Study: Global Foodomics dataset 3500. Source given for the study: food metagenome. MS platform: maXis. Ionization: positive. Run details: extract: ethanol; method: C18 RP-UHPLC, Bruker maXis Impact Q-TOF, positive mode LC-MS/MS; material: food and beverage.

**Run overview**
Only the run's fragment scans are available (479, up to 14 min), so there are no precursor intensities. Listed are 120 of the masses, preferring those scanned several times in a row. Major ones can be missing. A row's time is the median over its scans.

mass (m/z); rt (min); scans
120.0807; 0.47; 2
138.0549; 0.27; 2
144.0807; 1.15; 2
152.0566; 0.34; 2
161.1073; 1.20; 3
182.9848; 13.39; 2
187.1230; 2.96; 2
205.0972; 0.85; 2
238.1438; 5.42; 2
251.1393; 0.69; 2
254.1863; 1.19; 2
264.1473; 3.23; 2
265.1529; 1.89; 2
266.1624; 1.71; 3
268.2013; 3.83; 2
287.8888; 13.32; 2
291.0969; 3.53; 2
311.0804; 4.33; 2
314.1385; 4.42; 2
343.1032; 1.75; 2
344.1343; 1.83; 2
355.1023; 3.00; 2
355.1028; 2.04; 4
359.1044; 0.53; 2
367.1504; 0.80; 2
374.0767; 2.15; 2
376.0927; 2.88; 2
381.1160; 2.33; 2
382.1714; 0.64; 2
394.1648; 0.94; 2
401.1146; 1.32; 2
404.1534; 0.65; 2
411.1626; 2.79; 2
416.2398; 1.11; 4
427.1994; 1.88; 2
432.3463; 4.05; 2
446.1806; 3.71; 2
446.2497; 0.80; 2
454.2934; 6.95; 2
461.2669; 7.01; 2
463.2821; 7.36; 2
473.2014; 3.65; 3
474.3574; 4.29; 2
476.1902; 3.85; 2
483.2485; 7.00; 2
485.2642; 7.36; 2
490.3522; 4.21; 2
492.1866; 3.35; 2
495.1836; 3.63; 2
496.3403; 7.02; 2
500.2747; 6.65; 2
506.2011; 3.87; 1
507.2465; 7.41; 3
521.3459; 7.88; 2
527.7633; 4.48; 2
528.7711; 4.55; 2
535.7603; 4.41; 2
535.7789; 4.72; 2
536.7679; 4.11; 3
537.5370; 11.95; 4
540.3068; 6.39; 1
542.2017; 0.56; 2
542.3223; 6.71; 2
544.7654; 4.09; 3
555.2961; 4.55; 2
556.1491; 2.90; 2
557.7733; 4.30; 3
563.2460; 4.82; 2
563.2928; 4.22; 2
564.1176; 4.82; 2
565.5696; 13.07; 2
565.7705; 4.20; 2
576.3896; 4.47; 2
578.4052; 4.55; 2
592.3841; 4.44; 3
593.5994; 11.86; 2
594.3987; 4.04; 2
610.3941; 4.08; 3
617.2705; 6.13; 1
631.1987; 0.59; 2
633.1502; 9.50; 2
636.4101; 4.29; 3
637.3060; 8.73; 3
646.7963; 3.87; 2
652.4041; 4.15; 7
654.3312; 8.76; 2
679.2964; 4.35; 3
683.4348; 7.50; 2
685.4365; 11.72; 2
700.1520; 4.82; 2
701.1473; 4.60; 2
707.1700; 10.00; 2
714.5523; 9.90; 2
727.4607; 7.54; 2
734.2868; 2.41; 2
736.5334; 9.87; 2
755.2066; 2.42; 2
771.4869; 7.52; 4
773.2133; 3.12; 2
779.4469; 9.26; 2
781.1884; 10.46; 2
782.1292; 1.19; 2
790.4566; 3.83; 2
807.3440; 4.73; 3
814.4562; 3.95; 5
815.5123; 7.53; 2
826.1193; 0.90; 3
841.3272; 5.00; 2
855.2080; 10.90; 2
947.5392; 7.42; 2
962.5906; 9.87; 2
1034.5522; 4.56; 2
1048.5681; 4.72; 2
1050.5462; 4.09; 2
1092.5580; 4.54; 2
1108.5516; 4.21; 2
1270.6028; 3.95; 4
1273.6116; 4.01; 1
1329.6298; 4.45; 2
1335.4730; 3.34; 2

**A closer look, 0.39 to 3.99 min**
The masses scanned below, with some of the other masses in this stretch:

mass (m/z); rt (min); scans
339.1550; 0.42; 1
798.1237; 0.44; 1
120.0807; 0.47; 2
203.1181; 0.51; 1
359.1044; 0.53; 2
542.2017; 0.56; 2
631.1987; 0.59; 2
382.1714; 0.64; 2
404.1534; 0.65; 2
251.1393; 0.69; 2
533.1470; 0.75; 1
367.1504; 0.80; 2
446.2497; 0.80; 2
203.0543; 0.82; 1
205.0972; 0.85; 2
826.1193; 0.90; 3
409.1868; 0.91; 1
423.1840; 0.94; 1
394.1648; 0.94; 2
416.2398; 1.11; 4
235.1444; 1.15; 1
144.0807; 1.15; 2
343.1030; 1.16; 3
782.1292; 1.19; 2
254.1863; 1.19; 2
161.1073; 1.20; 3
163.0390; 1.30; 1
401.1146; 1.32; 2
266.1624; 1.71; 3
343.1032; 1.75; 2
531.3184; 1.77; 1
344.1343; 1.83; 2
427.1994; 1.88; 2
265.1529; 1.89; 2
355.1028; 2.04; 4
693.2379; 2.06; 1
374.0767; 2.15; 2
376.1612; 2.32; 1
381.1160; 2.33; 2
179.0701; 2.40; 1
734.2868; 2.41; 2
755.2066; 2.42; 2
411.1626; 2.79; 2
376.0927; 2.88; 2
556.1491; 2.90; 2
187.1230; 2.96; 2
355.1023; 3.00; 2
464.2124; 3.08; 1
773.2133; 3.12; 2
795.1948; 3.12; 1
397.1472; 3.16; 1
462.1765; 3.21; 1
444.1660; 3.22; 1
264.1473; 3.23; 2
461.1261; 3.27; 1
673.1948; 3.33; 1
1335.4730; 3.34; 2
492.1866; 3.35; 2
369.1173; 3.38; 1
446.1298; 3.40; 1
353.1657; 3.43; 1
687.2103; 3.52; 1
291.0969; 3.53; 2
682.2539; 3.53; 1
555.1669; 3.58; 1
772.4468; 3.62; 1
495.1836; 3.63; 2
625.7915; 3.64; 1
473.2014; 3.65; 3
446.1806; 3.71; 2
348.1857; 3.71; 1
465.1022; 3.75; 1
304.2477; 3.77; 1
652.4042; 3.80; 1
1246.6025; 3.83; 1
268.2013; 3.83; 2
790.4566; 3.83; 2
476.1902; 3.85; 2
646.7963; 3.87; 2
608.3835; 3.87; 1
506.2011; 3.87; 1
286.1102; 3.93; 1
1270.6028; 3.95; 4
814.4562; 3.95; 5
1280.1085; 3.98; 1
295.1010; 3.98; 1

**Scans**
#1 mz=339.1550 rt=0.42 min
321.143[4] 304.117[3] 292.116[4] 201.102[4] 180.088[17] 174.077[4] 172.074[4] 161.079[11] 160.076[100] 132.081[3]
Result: Likely formula C16H22N2O6 ([M+H]+, ion C16H23N2O6+). (p = 0.97).
Peaks:
201.102 C12H13N2O+
160.076 C10H10NO+
Structure candidates for C16H22N2O6 [M+H]+, most likely first:
Oc1ccc2[nH]cc(CCNCC3(O)OCC(O)C(O)C3O)c2c1, p=11%
OCC1OC(O)C(NCCc2c[nH]c3ccc(O)cc23)C(O)C1O (in silico), p=4%
OCC1OC(NCCc2c[nH]c3ccc(O)cc23)C(O)C(O)C1O (in silico), p=4%
something else, p=81%

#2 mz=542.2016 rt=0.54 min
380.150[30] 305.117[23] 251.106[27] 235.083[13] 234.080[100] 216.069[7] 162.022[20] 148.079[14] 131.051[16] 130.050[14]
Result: Likely formula C20H35N3O12S ([M+H]+, ion C20H36N3O12S+). (p = 0.95).
Peaks:
305.117 C12H21N2O5S+
234.080 C9H16NO4S+
216.069 C9H14NO3S+
162.022 C5H8NO3S+
148.079 C6H14NOS+
130.050 C5H8NO3+

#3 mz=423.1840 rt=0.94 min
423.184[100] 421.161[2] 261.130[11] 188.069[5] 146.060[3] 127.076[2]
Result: Likely formula C16H32O11 ([M+Na]+, ion C16H32NaO11+). (p = 0.93).
Peaks:
423.184 precursor
261.130 C10H22NaO6+
127.076 C7H11O2+

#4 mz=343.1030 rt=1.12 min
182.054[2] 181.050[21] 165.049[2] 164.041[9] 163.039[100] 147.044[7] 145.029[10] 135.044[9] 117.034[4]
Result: Tentatively Caffeic acid hexoside, O=C(C=Cc1ccc(O)c(O)c1)OC1OC(CO)C(O)C(O)C1O or a related isomer (C15H18O9, [M+H]+). (p = 0.60).
Peaks:
181.050 C9H9O4+
163.039 C9H7O3+
147.044 C9H7O2+
145.029 C9H5O2+
135.044 C8H7O2+

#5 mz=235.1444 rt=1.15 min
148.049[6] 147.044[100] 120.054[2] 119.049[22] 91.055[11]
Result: C13H18N2O2, seen as [M+H]+. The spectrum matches Coumaroyl putrescin, NCCCCNC(=O)C=Cc1ccc(O)cc1 (MSI level 2).
Peaks:
147.044 C9H7O2+ coumaroyl acylium
119.049 C8H7O+ from *C=Cc1ccc(O)cc1
91.055 C7H7+ benzyl/tropylium

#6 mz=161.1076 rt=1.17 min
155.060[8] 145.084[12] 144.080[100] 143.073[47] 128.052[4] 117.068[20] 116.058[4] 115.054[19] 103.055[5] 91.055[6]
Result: Likely Tryptamine, NCCc1c[nH]c2ccccc12 (C10H12N2, [M+H]+). (p = 0.83).
Peaks:
144.080 C10H10N+ (NH3 lost)
143.073 C10H9N+•
115.054 C9H7+ (CH6N2 lost)
103.055 C8H7+ (C2H6N2 lost)
91.055 C7H7+ (C3H6N2 lost)
Structure candidates for C10H12N2 [M+H]+, most likely first:
Tryptamine, NCCc1c[nH]c2ccccc12, p=83%
something else, p=17%

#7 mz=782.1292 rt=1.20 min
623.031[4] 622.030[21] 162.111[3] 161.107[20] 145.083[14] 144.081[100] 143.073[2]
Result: By mass alone: 161.107 C10H13N2+, 144.081 C10H10N+. Formula: undetermined. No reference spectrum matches.

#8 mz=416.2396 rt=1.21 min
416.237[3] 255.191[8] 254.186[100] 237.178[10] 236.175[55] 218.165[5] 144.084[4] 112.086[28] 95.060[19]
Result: Likely formula C19H33N3O7 ([M+H]+, ion C19H34N3O7+). (p = 0.81).
Peaks:
416.237 precursor
254.186 C13H24N3O2+
236.175 C13H22N3O+
218.165 C13H20N3+
112.086 C5H10N3+
95.060 C5H7N2+

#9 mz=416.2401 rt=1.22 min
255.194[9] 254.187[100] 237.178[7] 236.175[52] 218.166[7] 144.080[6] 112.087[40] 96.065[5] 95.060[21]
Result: Likely formula C19H33N3O7 ([M+H]+, ion C19H34N3O7+). (p = 0.81).
Peaks:
254.187 C13H24N3O2+
236.175 C13H22N3O+
218.166 C13H20N3+
144.080 C10H10N+
112.087 C5H10N3+
95.060 C5H7N2+

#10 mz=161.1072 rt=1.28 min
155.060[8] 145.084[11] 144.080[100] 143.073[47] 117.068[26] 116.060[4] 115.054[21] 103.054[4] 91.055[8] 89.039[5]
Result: Likely Tryptamine, NCCc1c[nH]c2ccccc12 (C10H12N2, [M+H]+). (p = 0.83).
Peaks:
144.080 C10H10N+ (NH3 lost)
143.073 C10H9N+•
115.054 C9H7+ (CH6N2 lost)
91.055 C7H7+ (C3H6N2 lost)
89.039 C7H5+ (C3H8N2 lost)
Structure candidates for C10H12N2 [M+H]+, most likely first:
Tryptamine, NCCc1c[nH]c2ccccc12, p=83%
something else, p=17%

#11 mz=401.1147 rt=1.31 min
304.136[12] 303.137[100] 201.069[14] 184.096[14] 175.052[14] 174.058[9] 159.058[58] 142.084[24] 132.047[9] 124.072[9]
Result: [M+H]+ of C13H25N2O8PS; best candidate, uncertain: S-acetylphosphopantotheine, CC(=O)SCCNC(=O)CCNC(=O)C(O)C(C)(C)COP(=O)(O)O. (p = 0.67). Class: Carboxylic acids and derivatives.
Peaks:
303.137 C13H23N2O4S+ (H3PO4 lost)
201.069 C8H13N2O2S+
184.096 C9H14NO3+
175.052 C7H12O3P+
174.058 C7H12NO2S+
159.058 C6H11N2OS+
132.047 C5H10NOS+
Structure candidates for C13H25N2O8PS [M+H]+, most likely first:
S-acetylphosphopantotheine, CC(=O)SCCNC(=O)CCNC(=O)C(O)C(C)(C)COP(=O)(O)O, p=67%
something else, p=33%

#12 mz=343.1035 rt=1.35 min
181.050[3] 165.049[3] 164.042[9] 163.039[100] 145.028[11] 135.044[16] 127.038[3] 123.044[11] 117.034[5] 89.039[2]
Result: Tentatively Caffeic acid hexoside, O=C(C=Cc1ccc(O)c(O)c1)OC1OC(CO)C(O)C(O)C1O or a related isomer (C15H18O9, [M+H]+). (p = 0.60). Class: Cinnamic acids and derivatives.
Peaks:
163.039 C9H7O3+
145.028 C9H5O2+
135.044 C8H7O2+
123.044 C7H7O2+
117.034 C8H5O+

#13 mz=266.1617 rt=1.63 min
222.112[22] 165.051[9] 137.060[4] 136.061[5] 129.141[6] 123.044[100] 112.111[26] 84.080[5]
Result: By mass alone: 112.111 C7H14N+, 84.080 C5H10N+. Formula: undetermined. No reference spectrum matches.

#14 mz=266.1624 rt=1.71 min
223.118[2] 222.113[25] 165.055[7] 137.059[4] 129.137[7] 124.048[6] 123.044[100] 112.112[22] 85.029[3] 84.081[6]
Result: By mass alone: 112.112 C7H14N+, 84.081 C5H10N+. Formula: undetermined. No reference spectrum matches.

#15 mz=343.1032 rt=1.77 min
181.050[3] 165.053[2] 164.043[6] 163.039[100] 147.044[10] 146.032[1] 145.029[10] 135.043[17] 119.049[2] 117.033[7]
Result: Tentatively Caffeic acid hexoside, O=C(C=Cc1ccc(O)c(O)c1)OC1OC(CO)C(O)C(O)C1O or a related isomer (C15H18O9, [M+H]+). (p = 0.60).
Peaks:
163.039 C9H7O3+
147.044 C9H7O2+
145.029 C9H5O2+
135.043 C8H7O2+
117.033 C8H5O+

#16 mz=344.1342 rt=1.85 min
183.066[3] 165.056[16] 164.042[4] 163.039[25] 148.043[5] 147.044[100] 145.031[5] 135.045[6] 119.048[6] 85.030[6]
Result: Tentatively Coumaroyl Hexoside, O=C(C=Cc1ccc(O)cc1)OC1OC(CO)C(O)C(O)C1O or a related isomer (C15H18O8, [M+NH4]+). (p = 0.56). Class: Cinnamic acids and derivatives.
Peaks:
163.039 C9H7O3+
147.044 C9H7O2+
135.045 C8H7O2+
119.048 C8H7O+

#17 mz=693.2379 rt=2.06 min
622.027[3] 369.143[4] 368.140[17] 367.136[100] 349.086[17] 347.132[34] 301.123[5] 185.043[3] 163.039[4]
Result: Likely formula C31H42O16 ([M+Na]+, ion C31H42NaO16+). (p = 0.98).
Peaks:
367.136 C16H24NaO8+
349.086 C24H13O3+
301.123 C21H17O2+

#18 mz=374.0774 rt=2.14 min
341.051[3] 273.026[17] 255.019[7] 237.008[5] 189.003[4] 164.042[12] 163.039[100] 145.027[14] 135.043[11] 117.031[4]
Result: Formula: undetermined. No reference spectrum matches.

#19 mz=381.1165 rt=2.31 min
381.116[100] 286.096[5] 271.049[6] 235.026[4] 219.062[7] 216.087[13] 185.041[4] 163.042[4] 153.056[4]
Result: The ion is C16H22NaO9+. Another ion of the same compound would help confirm this.

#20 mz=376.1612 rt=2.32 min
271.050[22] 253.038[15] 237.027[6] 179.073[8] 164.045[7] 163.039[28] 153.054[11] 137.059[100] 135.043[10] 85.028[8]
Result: Likely formula C16H22O9 ([M+NH4]+, ion C16H26NO9+). (p = 0.96).
Peaks:
163.039 C9H7O3+
153.054 C8H9O3+
137.059 C8H9O2+
135.043 C8H7O2+
85.028 C4H5O2+

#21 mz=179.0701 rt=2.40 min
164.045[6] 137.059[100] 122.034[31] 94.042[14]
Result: The ion is C10H11O3+. (p = 1.00).
Peaks:
137.059 C8H9O2+ (C2H2O lost)
94.042 C6H6O+•

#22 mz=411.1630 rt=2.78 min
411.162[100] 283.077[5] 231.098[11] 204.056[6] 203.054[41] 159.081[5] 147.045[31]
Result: Likely formula C18H28O9 ([M+Na]+, ion C18H28NaO9+). (p = 0.86).
Peaks:
411.162 precursor
283.077 C11H16NaO7+
231.098 C12H16NaO3+
159.081 C11H11O+
147.045 C9H7O2+

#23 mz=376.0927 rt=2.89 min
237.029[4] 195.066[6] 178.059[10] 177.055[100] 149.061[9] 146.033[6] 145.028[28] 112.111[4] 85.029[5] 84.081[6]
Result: Tentative formulas, best first: C15H17F3N3O3S+, score 0.63. The first would be C15H16F3N3O3S as [M+H]+. If C15H17F3N3O3S+: assigned ions: 149.061 C6H10FO3+, 145.028 C9H5O2+, 85.029 C4H5O2+, 84.081 C5H10N+. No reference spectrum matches.

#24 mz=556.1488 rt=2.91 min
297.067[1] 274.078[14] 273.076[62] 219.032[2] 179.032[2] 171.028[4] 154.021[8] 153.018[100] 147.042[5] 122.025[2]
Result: Best ion formula, uncertain: C24H30NO12S+. (p = 0.69).
Peaks:
273.076 C15H13O5+
171.028 C7H7O5+
153.018 C7H5O4+

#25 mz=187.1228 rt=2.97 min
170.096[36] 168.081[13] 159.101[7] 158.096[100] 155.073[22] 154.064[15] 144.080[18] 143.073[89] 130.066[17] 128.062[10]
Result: [M+H]+ of C12H14N2; best candidate, uncertain: Tetrahydroharman, CC1NCCc2c1[nH]c1ccccc21. (p = 0.63).
Peaks:
170.096 C12H12N+ (NH3 lost)
158.096 C11H12N+ (CH3N lost)
155.073 C11H9N+•
143.073 C10H9N+•
130.066 C9H8N+ (C3H7N lost)
Structure candidates for C12H14N2 [M+H]+, most likely first:
Tetrahydroharman, CC1NCCc2c1[nH]c1ccccc21, p=63%
1-methyl-2,3,4,5-tetrahydro-1H-pyrido[4,3-b]indole, CC1NCCc2[nH]c3ccccc3c21, p=6%
something else, p=31%

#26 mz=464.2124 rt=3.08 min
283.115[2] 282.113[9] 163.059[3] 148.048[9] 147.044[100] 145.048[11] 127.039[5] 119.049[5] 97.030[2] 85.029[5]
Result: Likely formula C20H30O11 ([M+NH4]+, ion C20H34NO11+). (p = 0.98).
Peaks:
147.044 C9H7O2+
127.039 C6H7O3+
119.049 C8H7O+
85.029 C4H5O2+

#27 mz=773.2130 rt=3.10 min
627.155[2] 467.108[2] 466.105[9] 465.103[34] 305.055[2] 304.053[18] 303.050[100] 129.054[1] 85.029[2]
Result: Tentatively CC1OC(OCC2OC(Oc3cc(O)c4c(=O)c(OC5OC(CO)C(O)C(O)C5O)c(-c5ccc(O)c(O)c5)oc4c3)C(O)C(O)C2O)C(O)C(O)C1O or a related isomer (C33H40O21, [M+H]+). (p = 0.53).
Peaks:
465.103 C21H21O12+
303.050 C15H11O7+

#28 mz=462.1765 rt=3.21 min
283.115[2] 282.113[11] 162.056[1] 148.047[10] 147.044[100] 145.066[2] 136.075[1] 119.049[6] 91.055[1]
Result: Likely formula C23H27NO9 ([M+H]+, ion C23H28NO9+). (p = 0.97).
Peaks:
282.113 C17H16NO3+
147.044 C9H7O2+
119.049 C8H7O+
Structure candidates for C23H27NO9 [M+H]+, most likely first:
O=C(C=Cc1ccc(O)cc1)NCC(OC1OC(CO)C(O)C(O)C1O)c1ccc(O)cc1 (in silico), p=14%
something else, p=86%

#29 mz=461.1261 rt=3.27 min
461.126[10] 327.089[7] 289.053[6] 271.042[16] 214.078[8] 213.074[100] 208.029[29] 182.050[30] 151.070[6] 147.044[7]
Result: Likely formula C17H26O13 ([M+Na]+, ion C17H26NaO13+). (p = 0.92).
Peaks:
461.126 precursor
327.089 C9H20NaO11+
289.053 C9H14NaO9+
271.042 C9H12NaO8+
213.074 C8H14NaO5+
147.044 C9H7O2+

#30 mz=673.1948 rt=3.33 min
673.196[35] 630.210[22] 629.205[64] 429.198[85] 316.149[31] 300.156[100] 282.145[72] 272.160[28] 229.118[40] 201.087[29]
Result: Precursor loses CO2 to 629.205. Formula: undetermined. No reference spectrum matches.

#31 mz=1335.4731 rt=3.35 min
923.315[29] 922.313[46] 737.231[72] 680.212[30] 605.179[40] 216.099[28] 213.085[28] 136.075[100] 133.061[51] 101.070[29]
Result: By mass alone: 101.070 C4H9N2O+. Formula: undetermined. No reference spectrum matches.

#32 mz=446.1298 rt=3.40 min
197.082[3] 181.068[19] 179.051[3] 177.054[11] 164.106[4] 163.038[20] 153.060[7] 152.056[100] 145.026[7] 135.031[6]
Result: Likely formula C19H19N5O8 ([M+H]+, ion C19H20N5O8+). (p = 0.95).
Peaks:
177.054 C10H9O3+
163.038 C9H7O3+
135.031 C5H3N4O+
Structure candidates for C19H19N5O8 [M+H]+, most likely first:
O=C(C=Cc1ccc(O)c(O)c1)Nc1nc2c(ncn2C2OC(CO)C(O)C2O)c(=O)[nH]1 (in silico), p=21%
something else, p=79%

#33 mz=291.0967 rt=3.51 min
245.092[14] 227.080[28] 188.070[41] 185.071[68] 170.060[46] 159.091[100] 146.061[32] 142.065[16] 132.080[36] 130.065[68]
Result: [M+H]+ of C14H14N2O5; best candidate, uncertain: Malonyltryptophan, O=C(O)CC(=O)NC(Cc1c[nH]c2ccccc12)C(=O)O. (p = 0.67).
Peaks:
245.092 C13H13N2O3+ (CH2O2 lost)
227.080 C13H11N2O2+ (CH2O2 + H2O lost)
188.070 C11H10NO2+
185.071 C11H9N2O+
170.060 C11H8NO+
159.091 C10H11N2+
146.061 C9H8NO+
142.065 C10H8N+
132.080 C9H10N+
130.065 C9H8N+
Structure candidates for C14H14N2O5 [M+H]+, most likely first:
Malonyltryptophan, O=C(O)CC(=O)NC(Cc1c[nH]c2ccccc12)C(=O)O, p=67%
something else, p=33%

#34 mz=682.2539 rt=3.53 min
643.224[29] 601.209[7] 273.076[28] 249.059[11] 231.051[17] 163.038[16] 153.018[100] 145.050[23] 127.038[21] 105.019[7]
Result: Best ion formula, uncertain: C28H44NO18+. (p = 0.76).
Peaks:
273.076 C15H13O5+
249.059 C9H13O8+
231.051 C9H11O7+
153.018 C7H5O4+
145.050 C6H9O4+
127.038 C6H7O3+
105.019 C3H5O4+

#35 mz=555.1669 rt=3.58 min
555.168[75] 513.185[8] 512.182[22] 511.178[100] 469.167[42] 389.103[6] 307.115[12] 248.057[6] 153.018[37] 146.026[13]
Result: Likely formula C23H32O14 ([M+Na]+, ion C23H32NaO14+). (p = 0.98).
Peaks:
555.168 precursor
511.178 C22H32NaO12+ (CO2 lost)
469.167 C20H30NaO11+ (C3H2O3 lost)
307.115 C14H20NaO6+
153.018 C7H5O4+

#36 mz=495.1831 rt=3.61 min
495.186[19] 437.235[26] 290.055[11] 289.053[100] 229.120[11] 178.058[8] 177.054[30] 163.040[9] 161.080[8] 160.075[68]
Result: Best ion formula, uncertain: C22H32NaO11+. This scan alone may not settle the call. (p = 0.84).
Peaks:
495.186 precursor
289.053 C9H14NaO9+
229.120 C13H18NaO2+
177.054 C10H9O3+
163.040 C9H7O3+

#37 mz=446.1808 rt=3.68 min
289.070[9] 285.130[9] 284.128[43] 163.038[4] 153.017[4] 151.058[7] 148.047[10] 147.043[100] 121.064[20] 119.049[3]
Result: Tentatively O=C(C=Cc1ccc(OC2OC(CO)C(O)C(O)C2O)cc1)NCCc1ccc(O)cc1 or a related isomer (C23H27NO8, [M+H]+). (p = 0.52).
Peaks:
289.070 C15H13O6+
284.128 C17H18NO3+
163.038 C9H7O3+
147.043 C9H7O2+
121.064 C8H9O+

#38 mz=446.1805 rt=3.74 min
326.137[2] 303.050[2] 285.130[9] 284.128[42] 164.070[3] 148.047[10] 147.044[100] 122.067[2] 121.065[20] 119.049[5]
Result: Tentatively O=C(C=Cc1ccc(OC2OC(CO)C(O)C(O)C2O)cc1)NCCc1ccc(O)cc1 or a related isomer (C23H27NO8, [M+H]+). (p = 0.52).
Peaks:
284.128 C17H18NO3+
147.044 C9H7O2+
121.065 C8H9O+
119.049 C8H7O+

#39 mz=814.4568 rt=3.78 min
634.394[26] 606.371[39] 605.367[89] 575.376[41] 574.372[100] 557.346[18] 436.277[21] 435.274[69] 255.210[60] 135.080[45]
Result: Precursor loses C6H12O6 to 634.394. Formula: undetermined. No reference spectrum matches.

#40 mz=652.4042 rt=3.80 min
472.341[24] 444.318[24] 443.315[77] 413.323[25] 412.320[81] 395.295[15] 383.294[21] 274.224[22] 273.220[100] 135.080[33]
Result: Best ion formula, uncertain: C35H58NO10+. (p = 0.59).
Peaks:
472.341 C29H46NO4+
443.315 C28H43O4+
412.320 C27H42NO2+
395.295 C27H39O2+
383.294 C26H39O2+
273.220 C19H29O+
135.080 C9H11O+

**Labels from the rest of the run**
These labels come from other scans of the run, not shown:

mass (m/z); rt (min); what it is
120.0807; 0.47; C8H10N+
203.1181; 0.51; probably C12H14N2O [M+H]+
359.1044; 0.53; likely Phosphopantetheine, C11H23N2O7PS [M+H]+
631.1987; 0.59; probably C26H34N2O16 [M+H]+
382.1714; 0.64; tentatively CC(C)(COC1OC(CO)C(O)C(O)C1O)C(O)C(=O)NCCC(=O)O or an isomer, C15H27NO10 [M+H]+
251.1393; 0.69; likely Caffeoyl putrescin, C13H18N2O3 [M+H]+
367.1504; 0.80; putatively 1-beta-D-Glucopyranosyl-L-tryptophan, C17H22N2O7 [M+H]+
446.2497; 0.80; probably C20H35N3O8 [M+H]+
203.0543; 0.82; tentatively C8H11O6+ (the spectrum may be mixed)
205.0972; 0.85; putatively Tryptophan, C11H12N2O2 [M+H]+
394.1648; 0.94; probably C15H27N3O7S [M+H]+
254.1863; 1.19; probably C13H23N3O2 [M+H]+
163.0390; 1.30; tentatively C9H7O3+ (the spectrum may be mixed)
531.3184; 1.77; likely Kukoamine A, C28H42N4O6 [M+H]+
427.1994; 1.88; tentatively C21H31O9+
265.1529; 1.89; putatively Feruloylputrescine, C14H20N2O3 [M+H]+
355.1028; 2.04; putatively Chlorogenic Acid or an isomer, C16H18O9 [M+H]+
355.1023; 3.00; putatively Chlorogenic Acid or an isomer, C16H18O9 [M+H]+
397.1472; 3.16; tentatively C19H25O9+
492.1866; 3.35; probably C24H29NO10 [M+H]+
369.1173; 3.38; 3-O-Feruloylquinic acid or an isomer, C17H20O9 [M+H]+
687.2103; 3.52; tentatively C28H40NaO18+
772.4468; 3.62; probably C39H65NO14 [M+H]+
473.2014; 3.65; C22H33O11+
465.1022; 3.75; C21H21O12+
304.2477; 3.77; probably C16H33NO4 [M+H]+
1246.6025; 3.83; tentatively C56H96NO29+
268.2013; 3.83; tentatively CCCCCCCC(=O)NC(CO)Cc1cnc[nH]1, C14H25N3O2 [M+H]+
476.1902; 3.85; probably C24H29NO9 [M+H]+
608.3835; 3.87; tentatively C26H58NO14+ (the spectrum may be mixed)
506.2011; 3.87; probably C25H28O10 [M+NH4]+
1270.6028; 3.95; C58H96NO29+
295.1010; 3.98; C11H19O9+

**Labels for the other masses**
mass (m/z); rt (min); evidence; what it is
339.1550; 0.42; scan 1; probably C16H22N2O6 [M+H]+
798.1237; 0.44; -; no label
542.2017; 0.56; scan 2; probably C20H35N3O12S [M+H]+
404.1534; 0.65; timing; probably [M+Na]+ of the molecule that gives 382.1714 (C15H27NO10)
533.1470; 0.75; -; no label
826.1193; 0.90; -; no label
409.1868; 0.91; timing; probably [2M+H]+ of the molecule that gives 205.0972 (putatively Tryptophan)
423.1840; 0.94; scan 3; probably C16H32O11 [M+Na]+
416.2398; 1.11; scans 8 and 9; probably C19H33N3O7 [M+H]+
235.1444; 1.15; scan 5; putatively Coumaroyl putrescin, C13H18N2O2 [M+H]+
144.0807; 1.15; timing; probably [M+H-NH3]+ of the molecule that gives 161.1073 (likely Tryptamine)
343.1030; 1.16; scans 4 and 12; tentatively Caffeic acid hexoside or an isomer, C15H18O9 [M+H]+
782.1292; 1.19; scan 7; no label
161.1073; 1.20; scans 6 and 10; likely Tryptamine, C10H12N2 [M+H]+
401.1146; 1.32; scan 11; tentatively S-acetylphosphopantotheine, C13H25N2O8PS [M+H]+
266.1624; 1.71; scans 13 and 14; no label
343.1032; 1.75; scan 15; tentatively Caffeic acid hexoside or an isomer, C15H18O9 [M+H]+
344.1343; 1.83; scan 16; tentatively Coumaroyl Hexoside or an isomer, C15H18O8 [M+NH4]+
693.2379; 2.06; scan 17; probably C31H42O16 [M+Na]+
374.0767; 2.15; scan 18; no label
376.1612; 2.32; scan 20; probably C16H22O9 [M+NH4]+
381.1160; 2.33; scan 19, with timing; probably [M+Na]+ of the molecule that gives 376.1612 (C16H22O9)
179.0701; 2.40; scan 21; C10H11O3+
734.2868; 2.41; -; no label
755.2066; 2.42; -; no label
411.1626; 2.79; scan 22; probably C18H28O9 [M+Na]+
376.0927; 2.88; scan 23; no label
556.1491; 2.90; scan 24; tentatively C24H30NO12S+
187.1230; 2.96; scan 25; tentatively Tetrahydroharman, C12H14N2 [M+H]+
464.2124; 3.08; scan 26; probably C20H30O11 [M+NH4]+
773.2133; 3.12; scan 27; tentatively CC1OC(OCC2OC(Oc3cc(O)c4c(=O)c(OC5OC(CO)C(O)C(O)C5O)c(-c5ccc(O)c(O)c5)oc4c3)C(O)C(O)C2O)C(O)C(O)C1O or an isomer, C33H40O21 [M+H]+
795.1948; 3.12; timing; probably [M+Na]+ of the molecule that gives 773.2133 (C33H40O21)
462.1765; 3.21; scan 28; probably C23H27NO9 [M+H]+
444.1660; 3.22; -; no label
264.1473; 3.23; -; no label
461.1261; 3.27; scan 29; probably C17H26O13 [M+Na]+
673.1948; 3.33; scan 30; no label
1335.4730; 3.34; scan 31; no label
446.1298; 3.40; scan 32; probably C19H19N5O8 [M+H]+
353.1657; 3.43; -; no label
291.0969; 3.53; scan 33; tentatively Malonyltryptophan, C14H14N2O5 [M+H]+
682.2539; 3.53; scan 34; tentatively C28H44NO18+
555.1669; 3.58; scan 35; probably C23H32O14 [M+Na]+
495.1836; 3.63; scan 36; tentatively C22H32NaO11+
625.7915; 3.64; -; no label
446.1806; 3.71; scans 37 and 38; tentatively O=C(C=Cc1ccc(OC2OC(CO)C(O)C(O)C2O)cc1)NCCc1ccc(O)cc1 or an isomer, C23H27NO8 [M+H]+
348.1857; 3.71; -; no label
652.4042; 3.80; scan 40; tentatively C35H58NO10+
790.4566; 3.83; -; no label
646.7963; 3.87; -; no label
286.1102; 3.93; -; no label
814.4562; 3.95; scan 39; no label
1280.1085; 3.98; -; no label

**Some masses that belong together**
- At 0.64 min, 2 masses probably come from one molecule, tentatively CC(C)(COC1OC(CO)C(O)C(O)C1O)C(O)C(=O)NCCC(=O)O or an isomer (C15H27NO10): 382.1714 [M+H]+ and 404.1534 [M+Na]+.
- At 0.85 min, 2 masses probably come from one molecule, putatively Tryptophan (C11H12N2O2): 205.0972 [M+H]+ and 409.1868 [2M+H]+.
- At 1.20 min, 2 masses probably come from one molecule, likely Tryptamine (C10H12N2): 161.1073 [M+H]+ and 144.0807 [M+H-NH3]+.
- At 2.32 min, 2 masses probably come from one molecule, C16H22O9: 376.1612 [M+NH4]+ and 381.1160 [M+Na]+.
- At 3.12 min, 2 masses probably come from one molecule, tentatively CC1OC(OCC2OC(Oc3cc(O)c4c(=O)c(OC5OC(CO)C(O)C(O)C5O)c(-c5ccc(O)c(O)c5)oc4c3)C(O)C(O)C2O)C(O)C(O)C1O or an isomer (C33H40O21): 773.2133 [M+H]+ and 795.1948 [M+Na]+.